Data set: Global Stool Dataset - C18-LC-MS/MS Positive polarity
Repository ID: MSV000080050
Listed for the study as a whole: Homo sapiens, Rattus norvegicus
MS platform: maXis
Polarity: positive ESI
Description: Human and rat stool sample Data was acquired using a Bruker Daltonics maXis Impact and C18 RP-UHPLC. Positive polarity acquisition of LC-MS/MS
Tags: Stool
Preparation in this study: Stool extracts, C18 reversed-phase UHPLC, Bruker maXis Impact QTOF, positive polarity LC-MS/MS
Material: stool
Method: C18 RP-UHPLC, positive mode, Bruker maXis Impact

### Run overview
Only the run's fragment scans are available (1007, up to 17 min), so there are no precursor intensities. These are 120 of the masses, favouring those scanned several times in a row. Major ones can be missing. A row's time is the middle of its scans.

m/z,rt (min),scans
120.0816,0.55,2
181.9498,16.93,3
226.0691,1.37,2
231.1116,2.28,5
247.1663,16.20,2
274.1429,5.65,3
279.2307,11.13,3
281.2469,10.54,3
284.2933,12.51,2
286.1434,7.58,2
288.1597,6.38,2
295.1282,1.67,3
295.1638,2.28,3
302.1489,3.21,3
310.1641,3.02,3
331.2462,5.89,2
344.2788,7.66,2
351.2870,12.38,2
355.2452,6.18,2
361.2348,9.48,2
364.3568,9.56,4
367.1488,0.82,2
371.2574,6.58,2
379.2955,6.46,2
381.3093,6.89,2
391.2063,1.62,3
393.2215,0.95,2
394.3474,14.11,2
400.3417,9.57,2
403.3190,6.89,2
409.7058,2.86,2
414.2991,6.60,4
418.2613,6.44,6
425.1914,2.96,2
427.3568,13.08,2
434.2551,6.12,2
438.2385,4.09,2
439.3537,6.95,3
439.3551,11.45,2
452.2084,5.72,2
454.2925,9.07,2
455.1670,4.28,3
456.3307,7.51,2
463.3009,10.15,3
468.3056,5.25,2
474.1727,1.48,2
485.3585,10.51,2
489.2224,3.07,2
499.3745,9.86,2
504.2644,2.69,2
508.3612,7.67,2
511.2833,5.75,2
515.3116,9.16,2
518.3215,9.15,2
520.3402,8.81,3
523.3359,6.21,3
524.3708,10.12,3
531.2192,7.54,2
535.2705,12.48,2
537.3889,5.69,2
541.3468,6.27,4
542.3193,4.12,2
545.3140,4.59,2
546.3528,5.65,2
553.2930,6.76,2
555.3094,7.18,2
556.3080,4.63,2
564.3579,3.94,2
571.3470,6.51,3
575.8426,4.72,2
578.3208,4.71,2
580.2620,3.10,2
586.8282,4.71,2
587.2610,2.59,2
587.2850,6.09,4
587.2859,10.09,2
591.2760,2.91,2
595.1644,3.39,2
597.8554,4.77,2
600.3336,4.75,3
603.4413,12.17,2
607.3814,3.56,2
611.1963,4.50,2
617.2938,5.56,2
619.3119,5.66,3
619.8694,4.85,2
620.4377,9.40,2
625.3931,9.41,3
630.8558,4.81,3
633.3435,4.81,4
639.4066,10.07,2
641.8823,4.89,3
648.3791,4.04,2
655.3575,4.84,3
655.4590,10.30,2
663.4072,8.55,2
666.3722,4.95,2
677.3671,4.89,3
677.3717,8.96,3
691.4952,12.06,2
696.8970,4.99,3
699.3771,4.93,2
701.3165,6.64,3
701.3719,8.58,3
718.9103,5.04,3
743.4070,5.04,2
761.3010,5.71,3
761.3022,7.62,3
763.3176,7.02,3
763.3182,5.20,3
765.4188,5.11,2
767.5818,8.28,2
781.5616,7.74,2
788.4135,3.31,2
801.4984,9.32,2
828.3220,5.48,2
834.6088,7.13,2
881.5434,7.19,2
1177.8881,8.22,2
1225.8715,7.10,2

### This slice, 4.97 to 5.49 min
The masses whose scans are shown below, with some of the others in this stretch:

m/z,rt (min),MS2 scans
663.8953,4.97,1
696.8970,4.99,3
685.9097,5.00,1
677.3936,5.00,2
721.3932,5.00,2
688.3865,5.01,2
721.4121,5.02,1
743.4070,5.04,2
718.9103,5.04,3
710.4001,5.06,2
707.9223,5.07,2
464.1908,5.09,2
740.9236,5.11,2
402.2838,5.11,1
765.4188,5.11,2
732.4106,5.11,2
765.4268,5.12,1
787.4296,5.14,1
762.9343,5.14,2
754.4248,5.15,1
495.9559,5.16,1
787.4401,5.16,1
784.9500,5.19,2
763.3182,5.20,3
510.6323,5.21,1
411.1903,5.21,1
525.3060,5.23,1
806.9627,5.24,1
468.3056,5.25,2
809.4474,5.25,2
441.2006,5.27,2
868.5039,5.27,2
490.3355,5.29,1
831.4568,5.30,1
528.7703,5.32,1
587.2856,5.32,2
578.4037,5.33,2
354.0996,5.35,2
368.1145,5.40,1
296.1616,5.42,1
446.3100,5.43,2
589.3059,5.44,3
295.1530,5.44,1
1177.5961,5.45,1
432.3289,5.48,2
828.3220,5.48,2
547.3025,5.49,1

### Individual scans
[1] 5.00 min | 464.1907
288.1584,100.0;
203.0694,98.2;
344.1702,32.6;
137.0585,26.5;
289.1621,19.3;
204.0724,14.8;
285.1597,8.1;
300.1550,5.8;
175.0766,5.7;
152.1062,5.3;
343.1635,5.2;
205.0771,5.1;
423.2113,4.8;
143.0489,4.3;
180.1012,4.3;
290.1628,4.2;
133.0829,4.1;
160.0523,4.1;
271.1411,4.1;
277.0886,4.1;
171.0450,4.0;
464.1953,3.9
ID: C23H30NO9+; most likely C23H29NO9 as [M+H]+. No structure assigned. (p = 0.89). Class: Organooxygen compounds.
Ranked candidates for C23H29NO9 [M+H]+: COc1cc(C=CC=CC(=O)N2CCCCC2)ccc1OC1OC(C(=O)O)C(O)C(O)C1O (in silico), p=0.20; something else, p=0.80
Fragment ions: m/z 344.1702 C16H26NO7+ loss of C7H4O2; m/z 288.1584 C17H22NO3+ loss of C6H8O6; m/z 203.0694 C12H11O3+; m/z 180.1012 C10H14NO2+; m/z 152.1062 C9H14NO+; m/z 143.0489 C10H7O+; m/z 137.0585 C8H9O2+

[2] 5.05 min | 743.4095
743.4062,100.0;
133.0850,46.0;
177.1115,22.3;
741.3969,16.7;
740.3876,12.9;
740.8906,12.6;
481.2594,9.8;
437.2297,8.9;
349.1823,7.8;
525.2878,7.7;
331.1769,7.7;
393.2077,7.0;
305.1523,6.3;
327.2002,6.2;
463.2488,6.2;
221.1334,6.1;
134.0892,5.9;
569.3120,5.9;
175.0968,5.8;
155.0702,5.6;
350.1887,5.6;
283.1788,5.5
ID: By mass alone: 155.0702 C8H11O3+.

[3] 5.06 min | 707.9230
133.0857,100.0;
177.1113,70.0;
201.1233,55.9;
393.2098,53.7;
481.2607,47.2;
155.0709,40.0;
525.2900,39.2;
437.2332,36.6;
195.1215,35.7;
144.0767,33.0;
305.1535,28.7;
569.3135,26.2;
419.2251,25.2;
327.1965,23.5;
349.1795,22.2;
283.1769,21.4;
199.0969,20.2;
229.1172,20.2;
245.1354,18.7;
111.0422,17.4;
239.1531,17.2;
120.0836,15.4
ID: By mass alone: 133.0857 C6H13O3+. Often a marker: 133.0857 (polyethylene glycol unit); isomers are possible.

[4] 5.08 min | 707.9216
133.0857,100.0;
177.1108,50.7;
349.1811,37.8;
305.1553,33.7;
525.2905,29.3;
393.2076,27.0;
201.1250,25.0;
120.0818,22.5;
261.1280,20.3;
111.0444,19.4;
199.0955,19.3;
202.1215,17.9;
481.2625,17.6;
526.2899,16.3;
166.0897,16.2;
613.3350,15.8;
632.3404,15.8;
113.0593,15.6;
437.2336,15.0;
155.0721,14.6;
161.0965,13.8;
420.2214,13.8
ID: By mass alone: 133.0857 C6H13O3+, 111.0444 C6H7O2+. Often a marker: 133.0857 (polyethylene glycol unit); isomers are possible.

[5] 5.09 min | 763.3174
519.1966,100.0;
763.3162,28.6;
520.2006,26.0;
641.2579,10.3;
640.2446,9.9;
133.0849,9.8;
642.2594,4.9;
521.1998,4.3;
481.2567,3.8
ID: Best ion formula, uncertain: C39H47N4O12+. (p = 0.72). Class: Tetrapyrroles and derivatives. This scan alone may not settle the call.
Fragment ions: m/z 763.3162 C39H47N4O12+ (precursor); m/z 640.2446 C32H38N3O11+ loss of C7H9NO; m/z 133.0849 C6H13O3+

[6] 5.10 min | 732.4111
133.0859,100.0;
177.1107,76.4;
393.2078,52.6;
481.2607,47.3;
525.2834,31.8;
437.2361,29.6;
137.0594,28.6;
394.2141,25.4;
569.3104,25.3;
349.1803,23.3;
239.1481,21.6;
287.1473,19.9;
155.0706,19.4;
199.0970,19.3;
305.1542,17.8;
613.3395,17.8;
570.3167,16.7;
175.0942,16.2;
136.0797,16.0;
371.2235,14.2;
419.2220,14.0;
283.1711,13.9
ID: By mass alone: 155.0706 C8H11O3+, 133.0859 C6H13O3+. Often a marker: 133.0859 (polyethylene glycol unit); isomers are possible.

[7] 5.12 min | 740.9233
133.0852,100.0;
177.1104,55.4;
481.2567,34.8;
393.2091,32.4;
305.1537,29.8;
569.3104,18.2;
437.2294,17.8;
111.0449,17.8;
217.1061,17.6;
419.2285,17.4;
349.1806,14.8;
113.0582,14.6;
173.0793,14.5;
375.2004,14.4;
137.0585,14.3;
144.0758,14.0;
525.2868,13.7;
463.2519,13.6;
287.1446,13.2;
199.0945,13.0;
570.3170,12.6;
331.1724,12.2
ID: By mass alone: 144.0758 C5H10N3O2+.

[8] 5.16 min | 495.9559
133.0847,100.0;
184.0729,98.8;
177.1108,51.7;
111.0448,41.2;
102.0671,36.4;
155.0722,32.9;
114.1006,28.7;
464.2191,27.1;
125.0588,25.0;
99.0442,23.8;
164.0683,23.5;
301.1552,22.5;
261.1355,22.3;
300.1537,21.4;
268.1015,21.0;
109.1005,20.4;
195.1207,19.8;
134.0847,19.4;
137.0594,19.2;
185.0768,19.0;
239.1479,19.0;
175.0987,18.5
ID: By mass alone: 109.1005 C8H13+, 99.0442 C5H7O2+.

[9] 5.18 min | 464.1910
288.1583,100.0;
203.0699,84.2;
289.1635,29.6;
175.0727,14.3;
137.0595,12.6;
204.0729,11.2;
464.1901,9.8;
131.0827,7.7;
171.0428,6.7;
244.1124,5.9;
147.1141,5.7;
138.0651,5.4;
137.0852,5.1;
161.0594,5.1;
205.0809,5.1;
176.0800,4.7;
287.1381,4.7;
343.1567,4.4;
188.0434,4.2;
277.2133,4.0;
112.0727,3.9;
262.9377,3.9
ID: C23H30NO9+; most likely C23H29NO9 as [M+H]+. No structure assigned. (p = 0.89). Class: Organooxygen compounds.
Ranked candidates for C23H29NO9 [M+H]+: COc1cc(C=CC=CC(=O)N2CCCCC2)ccc1OC1OC(C(=O)O)C(O)C(O)C1O (in silico), p=0.20; something else, p=0.80
Fragment ions: m/z 464.1901 C23H30NO9+ (precursor); m/z 288.1583 C17H22NO3+ loss of C6H8O6; m/z 244.1124 C18H14N+; m/z 203.0699 C12H11O3+; m/z 171.0428 C11H7O2+; m/z 161.0594 C10H9O2+; m/z 137.0595 C8H9O2+

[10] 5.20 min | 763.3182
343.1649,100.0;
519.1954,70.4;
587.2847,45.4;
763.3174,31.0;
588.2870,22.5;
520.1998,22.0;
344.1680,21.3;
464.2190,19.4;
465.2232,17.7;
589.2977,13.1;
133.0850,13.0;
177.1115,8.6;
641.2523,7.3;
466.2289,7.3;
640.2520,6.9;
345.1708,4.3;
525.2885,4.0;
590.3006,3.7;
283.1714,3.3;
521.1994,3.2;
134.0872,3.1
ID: C39H47N4O12+; most likely C39H46N4O12 as [M+H]+. No structure assigned. (p = 0.70). Class: Tetrapyrroles and derivatives.
Ranked candidates for C39H46N4O12 [M+H]+: C=CC1=C(C)C(CC2=NC(=Cc3c(CCC(=O)O)c(C)c(CC4NC(=O)C(C)=C4C=C)n3C3OC(C(=O)O)C(O)C(O)C3O)C(CCC(=O)O)=C2C)NC1=O (in silico), p=0.07; C=CC1=C(C)C(Cc2[nH]c(C=C3N=C(CC4NC(=O)C(C)=C4C=C)C(C)=C3CCC(=O)O)c(CCC(=O)OC3OC(C(=O)O)C(O)C(O)C3O)c2C)NC1=O (in silico), p=0.03; something else, p=0.90
Fragment ions: m/z 763.3174 C39H47N4O12+ (precursor); m/z 641.2523 C34H41O12+ loss of C5H6N4; m/z 640.2520 C37H38NO9+ loss of C2H9N3O3; m/z 587.2847 C33H39N4O6+ loss of C6H8O6; m/z 519.1954 C25H31N2O10+; m/z 343.1649 C19H23N2O4+; m/z 177.1115 C8H17O4+; m/z 133.0850 C6H13O3+

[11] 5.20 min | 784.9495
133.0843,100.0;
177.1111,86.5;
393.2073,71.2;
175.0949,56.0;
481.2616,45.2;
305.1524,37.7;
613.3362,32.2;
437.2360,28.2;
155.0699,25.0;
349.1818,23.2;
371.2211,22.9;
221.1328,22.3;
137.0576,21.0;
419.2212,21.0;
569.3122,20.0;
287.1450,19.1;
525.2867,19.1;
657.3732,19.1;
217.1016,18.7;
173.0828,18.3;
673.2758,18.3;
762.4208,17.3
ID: By mass alone: 155.0699 C8H11O3+.

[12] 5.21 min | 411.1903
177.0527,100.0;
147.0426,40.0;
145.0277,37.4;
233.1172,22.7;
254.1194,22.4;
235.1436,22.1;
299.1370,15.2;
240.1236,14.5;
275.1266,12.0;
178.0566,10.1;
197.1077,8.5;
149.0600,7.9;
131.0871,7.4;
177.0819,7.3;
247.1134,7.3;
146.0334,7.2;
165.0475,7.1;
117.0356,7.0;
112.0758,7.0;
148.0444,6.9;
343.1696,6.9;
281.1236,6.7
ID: C23H27N2O5+; most likely C23H26N2O5 as [M+H]+. No structure assigned. (p = 0.96). Class: Cinnamic acids and derivatives.
Ranked candidates for C23H26N2O5 [M+H]+: COc1cc(C=CC(=O)NCCCCNC(=O)C=Cc2ccc(O)cc2)ccc1O, p=0.36; Coumaroyl feruloylputrescine, COc1cc(C=CC(=O)N(CCCCN)C(=O)C=Cc2ccc(O)cc2)ccc1O, p=0.12; something else, p=0.52
Fragment ions: m/z 299.1370 C17H19N2O3+ loss of C6H8O2; m/z 275.1266 C16H19O4+ loss of C7H8N2O; m/z 240.1236 C15H16N2O+•; m/z 235.1436 C13H19N2O2+ loss of C10H8O3; m/z 233.1172 C14H17O3+ loss of C9H10N2O2; m/z 197.1077 C13H13N2+; m/z 177.0527 C10H9O3+; m/z 149.0600 C9H9O2+; m/z 147.0426 C9H7O2+; m/z 145.0277 C9H5O2+; m/z 112.0758 C6H10NO+

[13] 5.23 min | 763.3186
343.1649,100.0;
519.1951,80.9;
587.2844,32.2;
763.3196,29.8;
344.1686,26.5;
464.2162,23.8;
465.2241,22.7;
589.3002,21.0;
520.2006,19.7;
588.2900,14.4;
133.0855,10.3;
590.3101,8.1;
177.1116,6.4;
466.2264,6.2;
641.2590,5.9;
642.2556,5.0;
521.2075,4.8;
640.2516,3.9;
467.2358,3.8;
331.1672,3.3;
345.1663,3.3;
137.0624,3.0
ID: Best ion formula, uncertain: C39H47N4O12+. (p = 0.76). Class: Tetrapyrroles and derivatives.
Ranked candidates for C39H46N4O12 [M+H]+: C=CC1=C(C)C(CC2=NC(=Cc3c(CCC(=O)O)c(C)c(CC4NC(=O)C(C)=C4C=C)n3C3OC(C(=O)O)C(O)C(O)C3O)C(CCC(=O)O)=C2C)NC1=O (in silico), p=0.07; C=CC1=C(C)C(Cc2[nH]c(C=C3N=C(CC4NC(=O)C(C)=C4C=C)C(C)=C3CCC(=O)O)c(CCC(=O)OC3OC(C(=O)O)C(O)C(O)C3O)c2C)NC1=O (in silico), p=0.03; something else, p=0.90
Fragment ions: m/z 763.3196 C39H47N4O12+ (precursor); m/z 590.3101 C35H44NO7+ loss of C4H3N3O5; m/z 587.2844 C33H39N4O6+ loss of C6H8O6; m/z 519.1951 C25H31N2O10+; m/z 464.2162 C26H30N3O5+; m/z 343.1649 C19H23N2O4+; m/z 133.0855 C6H13O3+

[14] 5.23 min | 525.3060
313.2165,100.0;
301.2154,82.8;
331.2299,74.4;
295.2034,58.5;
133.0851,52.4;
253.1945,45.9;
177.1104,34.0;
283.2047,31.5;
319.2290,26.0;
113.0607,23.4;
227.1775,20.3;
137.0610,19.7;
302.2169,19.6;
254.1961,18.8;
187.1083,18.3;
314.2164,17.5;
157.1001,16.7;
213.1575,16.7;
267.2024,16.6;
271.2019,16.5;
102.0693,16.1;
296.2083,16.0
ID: By mass alone: 157.1001 C12H13+.

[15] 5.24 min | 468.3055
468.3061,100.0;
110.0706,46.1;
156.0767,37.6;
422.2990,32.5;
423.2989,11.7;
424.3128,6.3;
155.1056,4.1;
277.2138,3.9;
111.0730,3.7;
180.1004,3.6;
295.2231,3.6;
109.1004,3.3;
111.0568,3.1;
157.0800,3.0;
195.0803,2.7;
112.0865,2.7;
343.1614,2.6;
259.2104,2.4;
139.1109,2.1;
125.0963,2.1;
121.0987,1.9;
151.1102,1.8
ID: C24H42N3O6+; most likely C24H41N3O6 as [M+H]+. No structure assigned. (p = 0.93).
Fragment ions: m/z 468.3061 C24H42N3O6+ (precursor); m/z 424.3128 C23H42N3O4+ loss of CO2; m/z 422.2990 C23H40N3O4+ loss of CH2O2; m/z 295.2231 C13H31N2O5+ loss of C11H11NO; m/z 195.0803 C14H11O+; m/z 180.1004 C10H14NO2+; m/z 156.0767 C6H10N3O2+; m/z 155.1056 C9H15O2+; m/z 139.1109 C9H15O+; m/z 125.0963 C8H13O+; m/z 112.0865 C5H10N3+; m/z 110.0706 C5H8N3+; m/z 109.1004 C8H13+

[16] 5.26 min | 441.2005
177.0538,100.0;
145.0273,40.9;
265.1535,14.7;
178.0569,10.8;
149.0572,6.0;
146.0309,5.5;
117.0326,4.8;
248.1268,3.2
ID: Level 3: C24H28N2O6 | [M+H]+ | Diferuloyl putrescine or isomer | COc1cc(C=CC(=O)NCCCCNC(=O)C=Cc2ccc(O)c(OC)c2)ccc1O.
Fragment ions: m/z 265.1535 C14H21N2O3+ loss of C10H8O3; m/z 248.1268 C14H18NO3+ loss of C10H11NO3; m/z 177.0538 C10H9O3+; m/z 145.0273 C9H5O2+; m/z 117.0326 C8H5O+

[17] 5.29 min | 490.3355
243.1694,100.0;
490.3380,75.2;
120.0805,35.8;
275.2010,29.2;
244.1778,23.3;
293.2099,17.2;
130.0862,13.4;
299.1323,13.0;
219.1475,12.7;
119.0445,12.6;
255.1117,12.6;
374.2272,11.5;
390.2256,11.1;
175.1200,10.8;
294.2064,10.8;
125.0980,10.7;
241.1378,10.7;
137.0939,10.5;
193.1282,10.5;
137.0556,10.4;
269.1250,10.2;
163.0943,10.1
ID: By mass alone: 130.0862 C6H12NO2+, 120.0805 C8H10N+. Often a marker: 120.0805 (phenylalanine immonium); isomers are possible.

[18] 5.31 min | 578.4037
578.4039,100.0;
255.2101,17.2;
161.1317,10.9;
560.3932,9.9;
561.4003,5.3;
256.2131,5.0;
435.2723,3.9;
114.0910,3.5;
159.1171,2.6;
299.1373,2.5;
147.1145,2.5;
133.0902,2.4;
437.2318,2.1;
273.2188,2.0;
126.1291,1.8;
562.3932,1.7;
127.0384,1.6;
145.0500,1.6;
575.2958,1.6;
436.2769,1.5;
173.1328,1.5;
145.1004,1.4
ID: [M+H]+ of C33H55NO7; a weak lead is CC1CCC2(NC1)OC1CC3C4CCC5CC(OC6OC(CO)C(O)C(O)C6O)CCC5(C)C4CCC3(C)C1C2C or something close to it. (p = 0.68). Class: Steroids and steroid derivatives.
Fragment ions: m/z 578.4039 C33H56NO7+ (precursor); m/z 561.4003 C33H55NO6+•; m/z 560.3932 C33H54NO6+ loss of H2O; m/z 435.2723 C25H39O6+ loss of C8H17NO; m/z 273.2188 C19H29O+; m/z 255.2101 C19H27+; m/z 173.1328 C13H17+; m/z 161.1317 C12H17+; m/z 159.1171 C12H15+; m/z 145.1004 C11H13+; m/z 127.0384 C6H7O3+; m/z 114.0910 C6H12NO+

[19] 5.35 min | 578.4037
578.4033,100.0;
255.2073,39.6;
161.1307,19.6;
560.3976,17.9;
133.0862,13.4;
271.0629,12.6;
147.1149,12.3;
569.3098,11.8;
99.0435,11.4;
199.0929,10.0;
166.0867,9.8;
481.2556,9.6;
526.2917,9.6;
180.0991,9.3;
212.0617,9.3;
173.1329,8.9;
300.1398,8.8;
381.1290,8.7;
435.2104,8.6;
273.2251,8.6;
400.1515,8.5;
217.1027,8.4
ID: Best ion formula, uncertain: C33H56NO7+. This scan alone may not settle the call.

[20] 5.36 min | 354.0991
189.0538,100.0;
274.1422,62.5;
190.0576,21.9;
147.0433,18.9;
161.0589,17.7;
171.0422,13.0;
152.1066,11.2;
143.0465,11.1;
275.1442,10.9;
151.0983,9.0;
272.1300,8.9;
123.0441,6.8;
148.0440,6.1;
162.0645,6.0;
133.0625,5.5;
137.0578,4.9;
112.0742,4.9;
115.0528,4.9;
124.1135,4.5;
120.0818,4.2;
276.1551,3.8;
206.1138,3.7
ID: C16H20NO6S+; most likely C16H19NO6S as [M+H]+. No structure assigned. (p = 0.97).
Ranked candidates for C16H19NO6S [M+H]+: O=C(C=CC=Cc1ccc(O)c(OS(=O)(=O)O)c1)N1CCCCC1 (in silico), p=0.08; O=C(C=CC=Cc1ccc(OS(=O)(=O)O)c(O)c1)N1CCCCC1 (in silico), p=0.07; something else, p=0.85
Fragment ions: m/z 274.1422 C16H20NO3+ loss of SO3; m/z 189.0538 C11H9O3+ loss of C5H11NO3S; m/z 161.0589 C10H9O2+ loss of C6H11NO4S; m/z 152.1066 C9H14NO+; m/z 147.0433 C9H7O2+; m/z 123.0441 C7H7O2+; m/z 115.0528 C9H7+; m/z 112.0742 C6H10NO+

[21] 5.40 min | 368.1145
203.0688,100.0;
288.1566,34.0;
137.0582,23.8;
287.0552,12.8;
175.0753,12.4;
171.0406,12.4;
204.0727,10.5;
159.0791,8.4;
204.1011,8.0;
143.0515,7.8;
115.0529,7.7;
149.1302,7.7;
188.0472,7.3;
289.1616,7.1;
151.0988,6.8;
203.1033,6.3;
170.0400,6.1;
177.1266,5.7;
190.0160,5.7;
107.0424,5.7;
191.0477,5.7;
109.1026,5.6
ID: Precursor loses SO3 to 288.1566. By mass alone: 115.0529 C9H7+.

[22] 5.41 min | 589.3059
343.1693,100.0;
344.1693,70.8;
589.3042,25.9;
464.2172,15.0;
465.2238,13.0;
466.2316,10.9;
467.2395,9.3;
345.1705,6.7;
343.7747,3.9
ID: Tentatively C=CC1=C(C)C(CC2=NC(=Cc3[nH]c(CC4NC(=O)C(C)=C4CC)c(C)c3CCC(=O)O)C(CCC(=O)O)=C2C)NC1=O (C33H40N4O6, [M+H]+). (p = 0.58).
Ranked candidates for C33H40N4O6 [M+H]+: C=CC1=C(C)C(CC2=NC(=Cc3[nH]c(CC4NC(=O)C(C)=C4CC)c(C)c3CCC(=O)O)C(CCC(=O)O)=C2C)NC1=O, p=0.58; something else, p=0.42
Fragment ions: m/z 589.3042 C33H41N4O6+ (precursor); m/z 466.2316 C26H32N3O5+ loss of C7H9NO; m/z 465.2238 C28H33O6+ loss of C5H8N4; m/z 343.1693 C24H23O2+

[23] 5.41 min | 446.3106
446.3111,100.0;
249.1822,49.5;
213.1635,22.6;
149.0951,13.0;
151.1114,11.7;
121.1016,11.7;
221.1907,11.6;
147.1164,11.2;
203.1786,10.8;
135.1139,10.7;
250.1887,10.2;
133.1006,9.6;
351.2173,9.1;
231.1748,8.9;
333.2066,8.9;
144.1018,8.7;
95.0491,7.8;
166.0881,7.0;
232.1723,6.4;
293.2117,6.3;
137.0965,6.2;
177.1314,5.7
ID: By mass alone: 151.1114 C10H15O+, 147.1164 C11H15+, 144.1018 C7H14NO2+, 133.1006 C10H13+, 121.1016 C9H13+, 95.0491 C6H7O+.

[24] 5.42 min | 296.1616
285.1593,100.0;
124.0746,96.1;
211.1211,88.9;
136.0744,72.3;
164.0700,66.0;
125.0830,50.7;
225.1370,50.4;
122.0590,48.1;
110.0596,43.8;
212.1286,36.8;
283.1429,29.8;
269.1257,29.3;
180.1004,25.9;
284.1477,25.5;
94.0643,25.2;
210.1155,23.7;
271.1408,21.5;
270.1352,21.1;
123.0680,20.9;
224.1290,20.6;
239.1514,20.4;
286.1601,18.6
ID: By mass alone: 94.0643 C6H8N+.

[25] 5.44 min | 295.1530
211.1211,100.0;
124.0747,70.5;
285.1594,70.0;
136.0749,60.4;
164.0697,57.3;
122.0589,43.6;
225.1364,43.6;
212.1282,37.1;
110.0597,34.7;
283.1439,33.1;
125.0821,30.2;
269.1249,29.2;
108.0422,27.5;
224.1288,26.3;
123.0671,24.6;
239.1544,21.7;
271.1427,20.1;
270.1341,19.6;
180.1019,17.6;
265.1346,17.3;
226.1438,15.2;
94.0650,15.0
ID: Best ion formula, uncertain: C16H23O5+. This spectrum alone may not be enough to confirm it. Some main peaks are unassigned, so the spectrum may be mixed.

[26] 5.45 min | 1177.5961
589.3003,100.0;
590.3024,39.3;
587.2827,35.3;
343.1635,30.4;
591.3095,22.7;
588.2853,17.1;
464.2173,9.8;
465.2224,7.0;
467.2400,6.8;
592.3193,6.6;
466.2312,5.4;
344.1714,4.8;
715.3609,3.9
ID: Ion formula C66H81N8O12+; adduct and structure open. Another ion of the same compound would help confirm this. Some main peaks are unassigned, so the spectrum may be mixed.

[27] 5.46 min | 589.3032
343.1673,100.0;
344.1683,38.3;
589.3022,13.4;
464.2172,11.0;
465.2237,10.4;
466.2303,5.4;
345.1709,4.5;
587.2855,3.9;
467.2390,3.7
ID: Tentatively C=CC1=C(C)C(CC2=NC(=Cc3[nH]c(CC4NC(=O)C(C)=C4CC)c(C)c3CCC(=O)O)C(CCC(=O)O)=C2C)NC1=O (C33H40N4O6, [M+H]+). (p = 0.59). Class: Tetrapyrroles and derivatives.
Ranked candidates for C33H40N4O6 [M+H]+: C=CC1=C(C)C(CC2=NC(=Cc3[nH]c(CC4NC(=O)C(C)=C4CC)c(C)c3CCC(=O)O)C(CCC(=O)O)=C2C)NC1=O, p=0.59; something else, p=0.41
Fragment ions: m/z 589.3022 C33H41N4O6+ (precursor); m/z 466.2303 C26H32N3O5+ loss of C7H9NO; m/z 465.2237 C28H33O6+ loss of C5H8N4; m/z 343.1673 C24H23O2+

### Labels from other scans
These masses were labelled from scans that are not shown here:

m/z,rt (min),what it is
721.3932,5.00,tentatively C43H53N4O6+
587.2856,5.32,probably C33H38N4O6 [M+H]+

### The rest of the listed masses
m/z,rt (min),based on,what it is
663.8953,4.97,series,"probably a PEG-type polymer or detergent, in a series with steps of C2H4O"
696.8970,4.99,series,"probably a PEG-type polymer or detergent, in a series with steps of C2H4O"
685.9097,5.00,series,"probably a PEG-type polymer or detergent, in a series with steps of C2H4O"
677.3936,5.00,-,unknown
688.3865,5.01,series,"probably a PEG-type polymer or detergent, in a series with steps of C2H4O"
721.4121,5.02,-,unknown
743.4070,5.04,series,"probably a PEG-type polymer or detergent, in a series with steps of C2H4O"
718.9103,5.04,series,"probably a PEG-type polymer or detergent, in a series with steps of C2H4O"
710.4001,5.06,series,"probably a PEG-type polymer or detergent, in a series with steps of C2H4O"
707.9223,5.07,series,"probably a PEG-type polymer or detergent, in a series with steps of C2H4O"
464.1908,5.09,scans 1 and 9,probably C23H29NO9 [M+H]+
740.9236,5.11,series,"probably a PEG-type polymer or detergent, in a series with steps of C2H4O"
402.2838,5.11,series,"probably a PEG-type polymer or detergent, in a series with steps of C2H4O"
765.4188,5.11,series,"probably a PEG-type polymer or detergent, in a series with steps of C2H4O"
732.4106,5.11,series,"probably a PEG-type polymer or detergent, in a series with steps of C2H4O"
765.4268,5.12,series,"probably a PEG-type polymer or detergent, in a series with steps of C2H4O"
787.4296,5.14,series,"probably a PEG-type polymer or detergent, in a series with steps of C2H4O"
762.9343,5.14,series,"probably a PEG-type polymer or detergent, in a series with steps of C2H4O"
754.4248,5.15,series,"probably a PEG-type polymer or detergent, in a series with steps of C2H4O"
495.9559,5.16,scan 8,unknown
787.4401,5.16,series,"probably a PEG-type polymer or detergent, in a series with steps of C2H4O"
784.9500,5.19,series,"probably a PEG-type polymer or detergent, in a series with steps of C2H4O"
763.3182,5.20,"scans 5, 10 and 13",probably C39H46N4O12 [M+H]+
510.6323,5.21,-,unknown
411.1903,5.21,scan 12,probably C23H26N2O5 [M+H]+
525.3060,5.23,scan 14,unknown
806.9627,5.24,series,"probably a PEG-type polymer or detergent, in a series with steps of C2H4O"
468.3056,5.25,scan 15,probably C24H41N3O6 [M+H]+
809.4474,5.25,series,"probably a PEG-type polymer or detergent, in a series with steps of C2H4O"
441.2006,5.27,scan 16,"tentatively Diferuloyl putrescine or an isomer, C24H28N2O6 [M+H]+"
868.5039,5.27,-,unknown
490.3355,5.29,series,"probably a PEG-type polymer or detergent, in a series with steps of C2H4O"
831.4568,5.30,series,"probably a PEG-type polymer or detergent, in a series with steps of C2H4O"
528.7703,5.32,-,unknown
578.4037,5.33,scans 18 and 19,"tentatively CC1CCC2(NC1)OC1CC3C4CCC5CC(OC6OC(CO)C(O)C(O)C6O)CCC5(C)C4CCC3(C)C1C2C or an isomer, C33H55NO7 [M+H]+"
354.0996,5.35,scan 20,probably C16H19NO6S [M+H]+
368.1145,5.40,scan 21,unknown
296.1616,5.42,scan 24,unknown
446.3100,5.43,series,"probably a PEG-type polymer or detergent, in a series with steps of C2H4O"
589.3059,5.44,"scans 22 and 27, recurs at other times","tentatively C=CC1=C(C)C(CC2=NC(=Cc3[nH]c(CC4NC(=O)C(C)=C4CC)c(C)c3CCC(=O)O)C(CCC(=O)O)=C2C)NC1=O, C33H40N4O6 [M+H]+ (perhaps background, or a peak's tail)"
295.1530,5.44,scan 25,tentatively C16H23O5+ (the spectrum may be mixed)
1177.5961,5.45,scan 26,probably C66H81N8O12+ (the spectrum may be mixed)
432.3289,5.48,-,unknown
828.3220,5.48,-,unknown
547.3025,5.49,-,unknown